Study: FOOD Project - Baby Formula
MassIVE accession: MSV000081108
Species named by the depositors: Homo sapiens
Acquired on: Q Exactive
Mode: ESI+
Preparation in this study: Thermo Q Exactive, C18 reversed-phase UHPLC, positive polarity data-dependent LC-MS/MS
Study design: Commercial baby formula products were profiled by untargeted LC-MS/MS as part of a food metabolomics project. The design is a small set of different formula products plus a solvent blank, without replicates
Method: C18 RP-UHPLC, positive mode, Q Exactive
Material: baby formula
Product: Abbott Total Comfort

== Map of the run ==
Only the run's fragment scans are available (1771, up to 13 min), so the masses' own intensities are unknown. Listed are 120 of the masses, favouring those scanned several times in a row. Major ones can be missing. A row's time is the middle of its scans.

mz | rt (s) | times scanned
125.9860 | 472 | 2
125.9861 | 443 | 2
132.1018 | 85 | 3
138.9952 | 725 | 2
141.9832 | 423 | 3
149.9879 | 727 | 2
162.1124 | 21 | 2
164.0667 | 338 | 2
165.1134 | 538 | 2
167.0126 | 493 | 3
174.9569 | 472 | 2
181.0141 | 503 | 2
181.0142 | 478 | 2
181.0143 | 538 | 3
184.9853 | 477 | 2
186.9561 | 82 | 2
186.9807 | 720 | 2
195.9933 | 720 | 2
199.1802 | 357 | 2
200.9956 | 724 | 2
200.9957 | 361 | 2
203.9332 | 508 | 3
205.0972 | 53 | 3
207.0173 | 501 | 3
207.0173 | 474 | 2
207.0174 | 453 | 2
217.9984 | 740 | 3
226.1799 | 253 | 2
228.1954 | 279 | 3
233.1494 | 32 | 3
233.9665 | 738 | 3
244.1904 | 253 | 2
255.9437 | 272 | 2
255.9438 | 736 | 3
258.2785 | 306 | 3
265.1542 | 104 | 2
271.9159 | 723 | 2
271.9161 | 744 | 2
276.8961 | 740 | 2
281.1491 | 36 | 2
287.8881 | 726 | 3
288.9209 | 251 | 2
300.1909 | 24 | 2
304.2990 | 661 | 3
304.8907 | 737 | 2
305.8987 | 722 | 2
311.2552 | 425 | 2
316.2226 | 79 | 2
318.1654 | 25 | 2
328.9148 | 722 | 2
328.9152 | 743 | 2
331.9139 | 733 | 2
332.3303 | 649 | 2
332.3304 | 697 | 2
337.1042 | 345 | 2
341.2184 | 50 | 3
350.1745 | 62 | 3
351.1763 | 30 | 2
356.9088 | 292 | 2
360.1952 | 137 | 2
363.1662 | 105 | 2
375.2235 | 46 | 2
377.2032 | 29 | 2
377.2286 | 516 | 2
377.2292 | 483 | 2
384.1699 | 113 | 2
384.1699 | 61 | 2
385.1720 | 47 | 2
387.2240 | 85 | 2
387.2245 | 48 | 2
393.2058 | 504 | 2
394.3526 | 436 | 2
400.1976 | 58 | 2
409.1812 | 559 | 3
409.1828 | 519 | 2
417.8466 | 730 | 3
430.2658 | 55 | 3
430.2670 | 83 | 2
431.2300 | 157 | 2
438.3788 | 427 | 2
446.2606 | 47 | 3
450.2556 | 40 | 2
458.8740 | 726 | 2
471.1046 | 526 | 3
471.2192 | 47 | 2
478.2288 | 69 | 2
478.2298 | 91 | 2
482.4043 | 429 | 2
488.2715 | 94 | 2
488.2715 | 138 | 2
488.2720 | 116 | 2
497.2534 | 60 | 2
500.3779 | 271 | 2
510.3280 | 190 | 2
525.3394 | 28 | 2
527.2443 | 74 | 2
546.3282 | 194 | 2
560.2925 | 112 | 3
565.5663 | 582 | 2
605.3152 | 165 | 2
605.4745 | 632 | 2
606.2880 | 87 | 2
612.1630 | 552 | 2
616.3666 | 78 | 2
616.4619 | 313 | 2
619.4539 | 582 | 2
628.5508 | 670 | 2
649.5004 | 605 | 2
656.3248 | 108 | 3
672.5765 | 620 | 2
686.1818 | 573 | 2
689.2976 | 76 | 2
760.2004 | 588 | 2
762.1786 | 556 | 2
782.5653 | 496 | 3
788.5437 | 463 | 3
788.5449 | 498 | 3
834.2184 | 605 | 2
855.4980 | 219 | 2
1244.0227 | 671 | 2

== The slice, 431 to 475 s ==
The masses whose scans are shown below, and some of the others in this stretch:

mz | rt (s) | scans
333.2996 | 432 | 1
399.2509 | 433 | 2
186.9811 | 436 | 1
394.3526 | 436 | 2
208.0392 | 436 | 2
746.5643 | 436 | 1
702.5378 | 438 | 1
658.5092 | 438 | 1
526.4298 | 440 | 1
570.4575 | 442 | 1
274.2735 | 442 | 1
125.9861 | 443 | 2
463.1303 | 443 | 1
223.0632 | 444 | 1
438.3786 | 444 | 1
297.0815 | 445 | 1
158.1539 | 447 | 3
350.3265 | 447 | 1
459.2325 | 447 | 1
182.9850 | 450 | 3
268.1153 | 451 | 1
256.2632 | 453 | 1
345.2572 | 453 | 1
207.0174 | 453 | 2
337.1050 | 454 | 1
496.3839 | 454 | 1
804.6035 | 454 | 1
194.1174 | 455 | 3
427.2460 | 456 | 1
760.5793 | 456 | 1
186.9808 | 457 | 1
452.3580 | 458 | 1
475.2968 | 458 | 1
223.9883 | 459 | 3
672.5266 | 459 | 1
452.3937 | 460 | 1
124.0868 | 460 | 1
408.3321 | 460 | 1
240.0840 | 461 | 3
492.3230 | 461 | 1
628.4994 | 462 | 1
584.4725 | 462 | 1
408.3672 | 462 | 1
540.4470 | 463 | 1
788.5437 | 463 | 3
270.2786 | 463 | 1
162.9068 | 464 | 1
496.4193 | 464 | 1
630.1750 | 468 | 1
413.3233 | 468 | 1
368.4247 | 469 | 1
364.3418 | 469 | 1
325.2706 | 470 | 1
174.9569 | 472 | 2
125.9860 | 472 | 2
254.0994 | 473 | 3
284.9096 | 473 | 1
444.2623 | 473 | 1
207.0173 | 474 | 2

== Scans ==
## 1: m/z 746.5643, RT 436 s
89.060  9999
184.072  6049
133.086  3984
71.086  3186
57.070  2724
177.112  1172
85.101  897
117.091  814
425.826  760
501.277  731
Small ions: 133.086 C6H13O3+, 89.060 C4H9O2+, 85.101 C6H13+, 71.086 C5H11+, 57.070 C4H9+.

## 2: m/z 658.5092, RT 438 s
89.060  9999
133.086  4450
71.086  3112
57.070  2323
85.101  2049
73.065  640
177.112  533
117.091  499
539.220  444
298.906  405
Tentatively C13-Alcohol-10-ethoxylate, CCCCCCCCCCCCCOCCOCCOCCOCCOCCOCCOCCOCCOCCOCCO or a related isomer (C33H68O11, [M+NH4]+).
Peak formulas, by exact mass:
  57.070 = C4H9+
  71.086 = C5H11+
  73.065 = C4H9O+
  85.101 = C6H13+
  89.060 = C4H9O2+
  117.091 = C6H13O2+
  133.086 = C6H13O3+
  177.112 = C8H17O4+
Ranked candidates for C33H68O11 [M+NH4]+:
  C13-Alcohol-10-ethoxylate, CCCCCCCCCCCCCOCCOCCOCCOCCOCCOCCOCCOCCOCCOCCO 0.38
  CC(C)CCCCCCCCCCOCCOCCOCCOCCOCCOCCOCCOCCOCCOCCO 0.04
  not listed 0.58

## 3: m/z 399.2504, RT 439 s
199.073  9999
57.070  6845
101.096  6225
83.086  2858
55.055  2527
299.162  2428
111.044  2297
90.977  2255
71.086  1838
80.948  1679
Tentatively Tri(butoxyethyl)phosphate, CCCCOCCOP(=O)(OCCOCCCC)OCCOCCCC (C18H39O7P, [M+H]+). Class: Organic phosphoric acids and derivatives.
Peak formulas, by exact mass:
  55.055 = C4H7+
  57.070 = C4H9+
  71.086 = C5H11+
  83.086 = C6H11+
  101.096 = C6H13O+
  111.044 = C6H7O2+
  199.073 = C6H16O5P+
  299.162 = C12H28O6P+
Ranked candidates for C18H39O7P [M+H]+:
  Tri(butoxyethyl)phosphate, CCCCOCCOP(=O)(OCCOCCCC)OCCOCCCC 0.54
  not listed 0.46

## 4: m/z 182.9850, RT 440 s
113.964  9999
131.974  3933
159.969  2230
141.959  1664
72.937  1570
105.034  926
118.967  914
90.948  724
Likely inorganic or metal-containing ion.

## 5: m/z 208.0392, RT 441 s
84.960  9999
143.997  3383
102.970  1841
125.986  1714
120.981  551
Likely calcium adduct ion: CaC7H10N3O2+.

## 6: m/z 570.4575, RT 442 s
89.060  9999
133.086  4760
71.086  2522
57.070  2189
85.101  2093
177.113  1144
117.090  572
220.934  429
Tentatively CCCCCCCCCCCCCOCCOCCOCCOCCOCCOCCOCCOCCO or a related isomer (C29H60O9, [M+NH4]+). Class: Organooxygen compounds.
Peak formulas, by exact mass:
  57.070 = C4H9+
  71.086 = C5H11+
  85.101 = C6H13+
  89.060 = C4H9O2+
  117.090 = C6H13O2+
  133.086 = C6H13O3+
  177.113 = C8H17O4+

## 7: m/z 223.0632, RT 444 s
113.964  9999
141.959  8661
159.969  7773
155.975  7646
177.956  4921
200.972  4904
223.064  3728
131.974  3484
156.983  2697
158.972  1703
Likely inorganic or metal-containing ion.

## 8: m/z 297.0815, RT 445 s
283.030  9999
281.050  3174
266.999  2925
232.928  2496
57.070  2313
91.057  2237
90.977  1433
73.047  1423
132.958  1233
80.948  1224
Likely metal adduct ion.

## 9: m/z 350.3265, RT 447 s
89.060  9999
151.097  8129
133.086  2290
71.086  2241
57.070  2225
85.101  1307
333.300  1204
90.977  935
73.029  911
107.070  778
Tentatively 2-[2-(2-tridecoxyethoxy)ethoxy]ethanol, CCCCCCCCCCCCCOCCOCCOCCO or a related isomer (C19H40O4, [M+NH4]+).
Peak formulas, by exact mass:
  57.070 = C4H9+
  71.086 = C5H11+
  73.029 = C3H5O2+
  85.101 = C6H13+
  107.070 = C4H11O3+
  151.097 = C6H15O4+
  333.300 = C19H41O4+

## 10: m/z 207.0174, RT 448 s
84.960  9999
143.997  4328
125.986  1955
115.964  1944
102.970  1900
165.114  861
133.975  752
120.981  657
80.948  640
Likely inorganic or metal-containing ion.

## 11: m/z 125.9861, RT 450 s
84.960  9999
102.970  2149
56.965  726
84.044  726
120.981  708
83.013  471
Likely calcium adduct ion: CaC3H4NO2+.

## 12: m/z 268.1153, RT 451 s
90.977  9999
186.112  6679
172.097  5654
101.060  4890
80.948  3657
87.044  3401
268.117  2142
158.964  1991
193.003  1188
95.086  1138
Small ions: 172.097 C8H14NO3+, 101.060 C5H9O2+, 95.086 C7H11+, 87.044 C4H7O2+.

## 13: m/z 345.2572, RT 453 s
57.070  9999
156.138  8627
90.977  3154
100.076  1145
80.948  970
Small ions: 156.138 C9H18NO+, 100.076 C5H10NO+, 57.070 C4H9+.

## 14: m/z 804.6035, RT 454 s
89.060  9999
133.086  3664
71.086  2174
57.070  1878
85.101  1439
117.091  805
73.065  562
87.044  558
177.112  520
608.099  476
Tentatively CCCCCCCCCCCCCCOCCOCCOCCOCCOCCOCCOCCOCCOCCOCCOCCOCCOCCO or a related isomer (C40H82O14, [M+NH4]+).
Peak formulas, by exact mass:
  57.070 = C4H9+
  71.086 = C5H11+
  73.065 = C4H9O+
  85.101 = C6H13+
  87.044 = C4H7O2+
  89.060 = C4H9O2+
  117.091 = C6H13O2+
  133.086 = C6H13O3+
  177.112 = C8H17O4+

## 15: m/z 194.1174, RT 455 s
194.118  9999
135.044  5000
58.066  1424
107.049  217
Tentatively (4-carboxyphenyl)methyl-trimethylazanium, C[N+](C)(C)Cc1ccc(C(=O)O)cc1 (C11H16NO2, [M]+).
Peak formulas, by exact mass:
  58.066 = C3H8N+
  107.049 = C7H7O+
  135.044 = C8H7O2+
  194.118 = C11H16NO2+ precursor
Ranked candidates for C11H16NO2 [M]+:
  (4-carboxyphenyl)methyl-trimethylazanium, C[N+](C)(C)Cc1ccc(C(=O)O)cc1 0.58
  (3-carboxyphenyl)methyl-trimethylazanium, C[N+](C)(C)Cc1cccc(C(=O)O)c1 0.06
  not listed 0.36

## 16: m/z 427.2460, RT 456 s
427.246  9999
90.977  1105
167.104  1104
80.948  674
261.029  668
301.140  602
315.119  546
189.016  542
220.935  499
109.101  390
Small ions: 109.101 C8H13+.

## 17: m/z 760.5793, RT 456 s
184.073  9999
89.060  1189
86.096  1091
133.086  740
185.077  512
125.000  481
Small ions: 133.086 C6H13O3+, 89.060 C4H9O2+, 86.096 C5H12N+.

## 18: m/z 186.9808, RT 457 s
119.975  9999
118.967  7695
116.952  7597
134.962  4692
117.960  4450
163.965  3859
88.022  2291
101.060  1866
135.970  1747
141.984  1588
Likely inorganic or metal-containing ion.

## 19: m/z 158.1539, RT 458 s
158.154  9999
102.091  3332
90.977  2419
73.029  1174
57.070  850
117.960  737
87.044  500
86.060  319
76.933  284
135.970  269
Ion formula probably C9H20NO+.

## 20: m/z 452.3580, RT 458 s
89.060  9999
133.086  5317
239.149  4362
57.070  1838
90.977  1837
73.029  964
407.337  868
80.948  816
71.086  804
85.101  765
C23H50NO7+; most likely C23H46O7 as [M+NH4]+. No structure assigned.
Peak formulas, by exact mass:
  57.070 = C4H9+
  71.086 = C5H11+
  73.029 = C3H5O2+
  85.101 = C6H13+
  89.060 = C4H9O2+
  133.086 = C6H13O3+
  239.149 = C10H23O6+
  407.337 = C22H47O6+
Ranked candidates for C23H46O7 [M+NH4]+:
  CCCCCCCCCCCCOCCOCCOCCOCCOCCOC=O (in silico) 0.09
  C=CCCCCCCCCCOCCOCCOCCOCCOCCOCCO 0.07
  not listed 0.84

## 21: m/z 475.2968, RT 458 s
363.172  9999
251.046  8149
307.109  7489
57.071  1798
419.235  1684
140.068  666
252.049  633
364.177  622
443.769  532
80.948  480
Tentatively bis(2,4-ditert-butylphenyl) hydrogen phosphate, CC(C)(C)c1ccc(OP(=O)(O)Oc2ccc(C(C)(C)C)cc2C(C)(C)C)c(C(C)(C)C)c1 (C28H43O4P, [M+H]+).
Peak formulas, by exact mass:
  57.071 = C4H9+
  251.046 = C12H12O4P+
  307.109 = C16H20O4P+
  363.172 = C20H28O4P+
  419.235 = C24H36O4P+
Ranked candidates for C28H43O4P [M+H]+:
  bis(2,4-ditert-butylphenyl) hydrogen phosphate, CC(C)(C)c1ccc(OP(=O)(O)Oc2ccc(C(C)(C)C)cc2C(C)(C)C)c(C(C)(C)C)c1 0.58
  not listed 0.42

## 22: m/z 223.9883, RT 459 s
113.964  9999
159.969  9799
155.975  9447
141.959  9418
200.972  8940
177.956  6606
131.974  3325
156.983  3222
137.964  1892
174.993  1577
Likely inorganic or metal-containing ion.

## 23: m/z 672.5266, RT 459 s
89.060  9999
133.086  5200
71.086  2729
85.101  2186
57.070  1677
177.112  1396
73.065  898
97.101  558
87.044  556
Tentatively CCCCCCCCCCCCCCOCCOCCOCCOCCOCCOCCOCCOCCOCCOCCO or a related isomer (C34H70O11, [M+NH4]+).
Peak formulas, by exact mass:
  57.070 = C4H9+
  71.086 = C5H11+
  73.065 = C4H9O+
  85.101 = C6H13+
  87.044 = C4H7O2+
  89.060 = C4H9O2+
  97.101 = C7H13+
  133.086 = C6H13O3+
  177.112 = C8H17O4+

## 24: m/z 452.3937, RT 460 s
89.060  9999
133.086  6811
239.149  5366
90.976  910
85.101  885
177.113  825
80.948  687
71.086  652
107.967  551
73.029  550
Likely CCCCCCCCCCCCCCOCCOCCOCCOCCOCCO or a close isomer (C24H50O6, [M+NH4]+).
Peak formulas, by exact mass:
  71.086 = C5H11+
  73.029 = C3H5O2+
  85.101 = C6H13+
  239.149 = C10H23O6+

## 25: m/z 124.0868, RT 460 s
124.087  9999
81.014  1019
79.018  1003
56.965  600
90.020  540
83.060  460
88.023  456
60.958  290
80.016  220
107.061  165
Composition C6H10N3+; not identified further.

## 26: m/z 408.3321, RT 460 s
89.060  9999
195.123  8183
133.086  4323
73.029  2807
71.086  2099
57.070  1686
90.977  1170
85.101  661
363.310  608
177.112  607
Tentatively 2-[2-[2-(2-dodecoxyethoxy)ethoxy]ethoxy]ethyl formate, CCCCCCCCCCCCOCCOCCOCCOCCOC=O or a related isomer (C21H42O6, [M+NH4]+). Class: Carboxylic acids and derivatives.
Peak formulas, by exact mass:
  57.070 = C4H9+
  71.086 = C5H11+
  73.029 = C3H5O2+
  85.101 = C6H13+
  195.123 = C8H19O5+
  363.310 = C20H43O5+

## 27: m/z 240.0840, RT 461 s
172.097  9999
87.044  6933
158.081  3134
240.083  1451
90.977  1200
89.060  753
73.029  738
Ion formula probably C9H15NNaO5+. Another ion of the same compound would help confirm this.
Peak formulas, by exact mass:
  73.029 = C3H5O2+
  87.044 = C4H7O2+
  89.060 = C4H9O2+
  158.081 = C7H12NO3+
  172.097 = C8H14NO3+
  240.083 = C9H15NNaO5+ precursor

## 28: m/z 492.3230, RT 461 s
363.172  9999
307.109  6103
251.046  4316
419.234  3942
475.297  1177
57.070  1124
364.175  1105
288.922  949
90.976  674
Comes out with scan 21, and the two masses fit one molecule, C28H43O4P, as [M+H]+ there and [M+NH4]+ here. Tentatively bis(2,4-ditert-butylphenyl) hydrogen phosphate, CC(C)(C)c1ccc(OP(=O)(O)Oc2ccc(C(C)(C)C)cc2C(C)(C)C)c(C(C)(C)C)c1 (C28H43O4P, [M+NH4]+). Class: Organic phosphoric acids and derivatives.
Peak formulas, by exact mass:
  57.070 = C4H9+
  251.046 = C12H12O4P+
  307.109 = C16H20O4P+
  363.172 = C20H28O4P+
  419.234 = C24H36O4P+
  475.297 = C28H44O4P+
Ranked candidates for C28H43O4P [M+NH4]+:
  bis(2,4-ditert-butylphenyl) hydrogen phosphate, CC(C)(C)c1ccc(OP(=O)(O)Oc2ccc(C(C)(C)C)cc2C(C)(C)C)c(C(C)(C)C)c1 0.64
  bis(2,6-ditert-butylphenyl) hydrogen phosphate, CC(C)(C)c1cccc(C(C)(C)C)c1OP(=O)(O)Oc1c(C(C)(C)C)cccc1C(C)(C)C 0.04
  bis(3,5-ditert-butylphenyl) hydrogen phosphate, CC(C)(C)c1cc(OP(=O)(O)Oc2cc(C(C)(C)C)cc(C(C)(C)C)c2)cc(C(C)(C)C)c1 0.03
  not listed 0.29

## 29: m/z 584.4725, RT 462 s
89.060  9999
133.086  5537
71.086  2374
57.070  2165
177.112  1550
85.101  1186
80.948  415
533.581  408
Tentatively CCCCCCCCCCCCCCOCCOCCOCCOCCOCCOCCOCCOCCO or a related isomer (C30H62O9, [M+NH4]+).
Peak formulas, by exact mass:
  57.070 = C4H9+
  71.086 = C5H11+
  85.101 = C6H13+
  89.060 = C4H9O2+
  133.086 = C6H13O3+
  177.112 = C8H17O4+

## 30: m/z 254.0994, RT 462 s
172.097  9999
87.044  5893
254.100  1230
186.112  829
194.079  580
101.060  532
Tentatively 2-[acetyl(2-acetyloxyethyl)amino]ethyl acetate, CC(=O)OCCN(CCOC(C)=O)C(C)=O (C10H17NO5, [M+Na]+).
Peak formulas, by exact mass:
  87.044 = C4H7O2+
  101.060 = C5H9O2+
  172.097 = C8H14NO3+
  186.112 = C9H16NO3+
  194.079 = C8H13NNaO3+
  254.100 = C10H17NNaO5+ precursor
Ranked candidates for C10H17NO5 [M+Na]+:
  2-[acetyl(2-acetyloxyethyl)amino]ethyl acetate, CC(=O)OCCN(CCOC(C)=O)C(C)=O 0.65
  not listed 0.35

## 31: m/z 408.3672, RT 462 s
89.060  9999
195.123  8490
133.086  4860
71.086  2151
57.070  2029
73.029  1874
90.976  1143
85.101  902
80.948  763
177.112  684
Tentatively 2-[2-[2-(2-tetradecoxyethoxy)ethoxy]ethoxy]ethanol, CCCCCCCCCCCCCCOCCOCCOCCOCCO or a related isomer (C22H46O5, [M+NH4]+).
Peak formulas, by exact mass:
  57.070 = C4H9+
  71.086 = C5H11+
  73.029 = C3H5O2+
  85.101 = C6H13+
  195.123 = C8H19O5+

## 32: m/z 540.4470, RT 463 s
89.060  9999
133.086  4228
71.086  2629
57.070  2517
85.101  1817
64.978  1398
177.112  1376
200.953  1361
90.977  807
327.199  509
Tentatively CCCCCCCCCCCCCCOCCOCCOCCOCCOCCOCCOCCO or a related isomer (C28H58O8, [M+NH4]+).
Peak formulas, by exact mass:
  57.070 = C4H9+
  71.086 = C5H11+
  85.101 = C6H13+

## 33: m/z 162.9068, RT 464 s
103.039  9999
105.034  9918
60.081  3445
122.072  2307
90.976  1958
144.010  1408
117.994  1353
No annotation.

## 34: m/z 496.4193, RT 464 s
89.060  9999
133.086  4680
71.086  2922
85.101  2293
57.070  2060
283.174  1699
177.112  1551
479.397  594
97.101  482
Tentatively 3,6,9,12,15,18-Hexaoxadotriacontan-1-ol, CCCCCCCCCCCCCCOCCOCCOCCOCCOCCOCCO or a related isomer (C26H54O7, [M+NH4]+). Class: Organooxygen compounds.
Peak formulas, by exact mass:
  57.070 = C4H9+
  71.086 = C5H11+
  85.101 = C6H13+
  97.101 = C7H13+
  283.174 = C12H27O7+

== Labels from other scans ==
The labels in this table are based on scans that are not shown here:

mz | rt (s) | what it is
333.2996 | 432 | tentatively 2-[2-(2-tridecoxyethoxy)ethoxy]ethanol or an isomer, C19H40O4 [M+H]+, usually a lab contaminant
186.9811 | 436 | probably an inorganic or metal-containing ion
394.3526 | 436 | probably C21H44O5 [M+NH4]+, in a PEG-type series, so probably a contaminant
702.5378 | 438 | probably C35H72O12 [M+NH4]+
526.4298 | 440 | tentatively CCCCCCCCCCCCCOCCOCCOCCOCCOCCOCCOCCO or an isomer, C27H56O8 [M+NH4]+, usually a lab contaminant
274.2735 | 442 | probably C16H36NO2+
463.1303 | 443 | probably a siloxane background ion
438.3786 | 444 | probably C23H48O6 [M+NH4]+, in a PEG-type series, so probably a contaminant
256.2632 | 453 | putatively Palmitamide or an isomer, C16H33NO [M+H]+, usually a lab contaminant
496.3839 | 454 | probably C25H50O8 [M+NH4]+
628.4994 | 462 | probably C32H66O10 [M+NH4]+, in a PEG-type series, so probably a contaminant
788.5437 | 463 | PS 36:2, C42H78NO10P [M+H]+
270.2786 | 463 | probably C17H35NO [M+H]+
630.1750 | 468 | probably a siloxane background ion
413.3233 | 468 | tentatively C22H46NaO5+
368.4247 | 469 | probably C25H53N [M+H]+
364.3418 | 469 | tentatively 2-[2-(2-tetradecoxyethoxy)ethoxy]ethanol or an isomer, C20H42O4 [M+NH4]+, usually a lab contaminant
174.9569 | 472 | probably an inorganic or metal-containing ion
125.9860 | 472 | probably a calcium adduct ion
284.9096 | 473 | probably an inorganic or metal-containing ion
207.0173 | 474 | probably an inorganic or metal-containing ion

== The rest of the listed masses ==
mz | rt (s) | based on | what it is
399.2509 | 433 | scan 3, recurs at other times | tentatively Tri(butoxyethyl)phosphate, C18H39O7P [M+H]+, usually a lab contaminant (perhaps background, or a peak's tail)
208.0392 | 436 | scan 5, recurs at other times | probably a calcium adduct ion (perhaps background, or a peak's tail)
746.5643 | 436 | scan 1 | unassigned
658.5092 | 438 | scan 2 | tentatively C13-Alcohol-10-ethoxylate or an isomer, C33H68O11 [M+NH4]+, usually a lab contaminant
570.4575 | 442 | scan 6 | tentatively CCCCCCCCCCCCCOCCOCCOCCOCCOCCOCCOCCOCCO or an isomer, C29H60O9 [M+NH4]+, usually a lab contaminant
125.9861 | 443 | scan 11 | probably a calcium adduct ion
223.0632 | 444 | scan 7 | probably an inorganic or metal-containing ion
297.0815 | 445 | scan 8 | probably a metal adduct ion
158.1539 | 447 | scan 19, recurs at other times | tentatively C9H20NO+ (perhaps background, or a peak's tail)
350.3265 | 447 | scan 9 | tentatively 2-[2-(2-tridecoxyethoxy)ethoxy]ethanol or an isomer, C19H40O4 [M+NH4]+, usually a lab contaminant
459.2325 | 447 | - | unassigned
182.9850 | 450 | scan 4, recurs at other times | probably an inorganic or metal-containing ion (perhaps background, or a peak's tail)
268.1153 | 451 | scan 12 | unassigned
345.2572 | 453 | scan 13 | unassigned
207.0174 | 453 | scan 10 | probably an inorganic or metal-containing ion
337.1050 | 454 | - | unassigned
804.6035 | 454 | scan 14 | tentatively CCCCCCCCCCCCCCOCCOCCOCCOCCOCCOCCOCCOCCOCCOCCOCCOCCOCCO or an isomer, C40H82O14 [M+NH4]+, usually a lab contaminant
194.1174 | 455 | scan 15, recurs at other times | tentatively (4-carboxyphenyl)methyl-trimethylazanium, C11H16NO2 [M]+, usually a lab contaminant (perhaps background, or a peak's tail)
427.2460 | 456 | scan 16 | unassigned
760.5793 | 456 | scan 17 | unassigned
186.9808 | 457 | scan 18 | probably an inorganic or metal-containing ion
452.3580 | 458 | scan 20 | probably C23H46O7 [M+NH4]+
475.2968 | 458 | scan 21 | tentatively bis(2,4-ditert-butylphenyl) hydrogen phosphate, C28H43O4P [M+H]+, usually a lab contaminant
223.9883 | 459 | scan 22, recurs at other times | probably an inorganic or metal-containing ion (perhaps background, or a peak's tail)
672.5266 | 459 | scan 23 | tentatively CCCCCCCCCCCCCCOCCOCCOCCOCCOCCOCCOCCOCCOCCOCCO or an isomer, C34H70O11 [M+NH4]+, usually a lab contaminant
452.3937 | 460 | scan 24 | likely CCCCCCCCCCCCCCOCCOCCOCCOCCOCCO or an isomer, C24H50O6 [M+NH4]+, usually a lab contaminant
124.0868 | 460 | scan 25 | probably C6H10N3+
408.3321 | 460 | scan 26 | tentatively 2-[2-[2-(2-dodecoxyethoxy)ethoxy]ethoxy]ethyl formate or an isomer, C21H42O6 [M+NH4]+, usually a lab contaminant
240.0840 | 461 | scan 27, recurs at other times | tentatively C9H15NNaO5+ (perhaps background, or a peak's tail)
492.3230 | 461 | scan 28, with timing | probably [M+NH4]+ of the molecule that gives 475.2968 (C28H43O4P), usually a lab contaminant
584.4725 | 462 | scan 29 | tentatively CCCCCCCCCCCCCCOCCOCCOCCOCCOCCOCCOCCOCCO or an isomer, C30H62O9 [M+NH4]+, usually a lab contaminant
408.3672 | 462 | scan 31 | tentatively 2-[2-[2-(2-tetradecoxyethoxy)ethoxy]ethoxy]ethanol or an isomer, C22H46O5 [M+NH4]+, usually a lab contaminant
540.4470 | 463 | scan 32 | tentatively CCCCCCCCCCCCCCOCCOCCOCCOCCOCCOCCOCCO or an isomer, C28H58O8 [M+NH4]+, usually a lab contaminant
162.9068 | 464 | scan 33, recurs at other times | unassigned (perhaps background, or a peak's tail)
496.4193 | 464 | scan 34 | tentatively 3,6,9,12,15,18-Hexaoxadotriacontan-1-ol or an isomer, C26H54O7 [M+NH4]+, usually a lab contaminant
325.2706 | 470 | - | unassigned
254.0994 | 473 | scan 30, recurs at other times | tentatively 2-[acetyl(2-acetyloxyethyl)amino]ethyl acetate, C10H17NO5 [M+Na]+, usually a lab contaminant (perhaps background, or a peak's tail)
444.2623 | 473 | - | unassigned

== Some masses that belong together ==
- At 458 s, 2 masses probably come from one molecule, tentatively bis(2,4-ditert-butylphenyl) hydrogen phosphate (C28H43O4P), usually a lab contaminant: 475.2968 [M+H]+ and 492.3230 [M+NH4]+.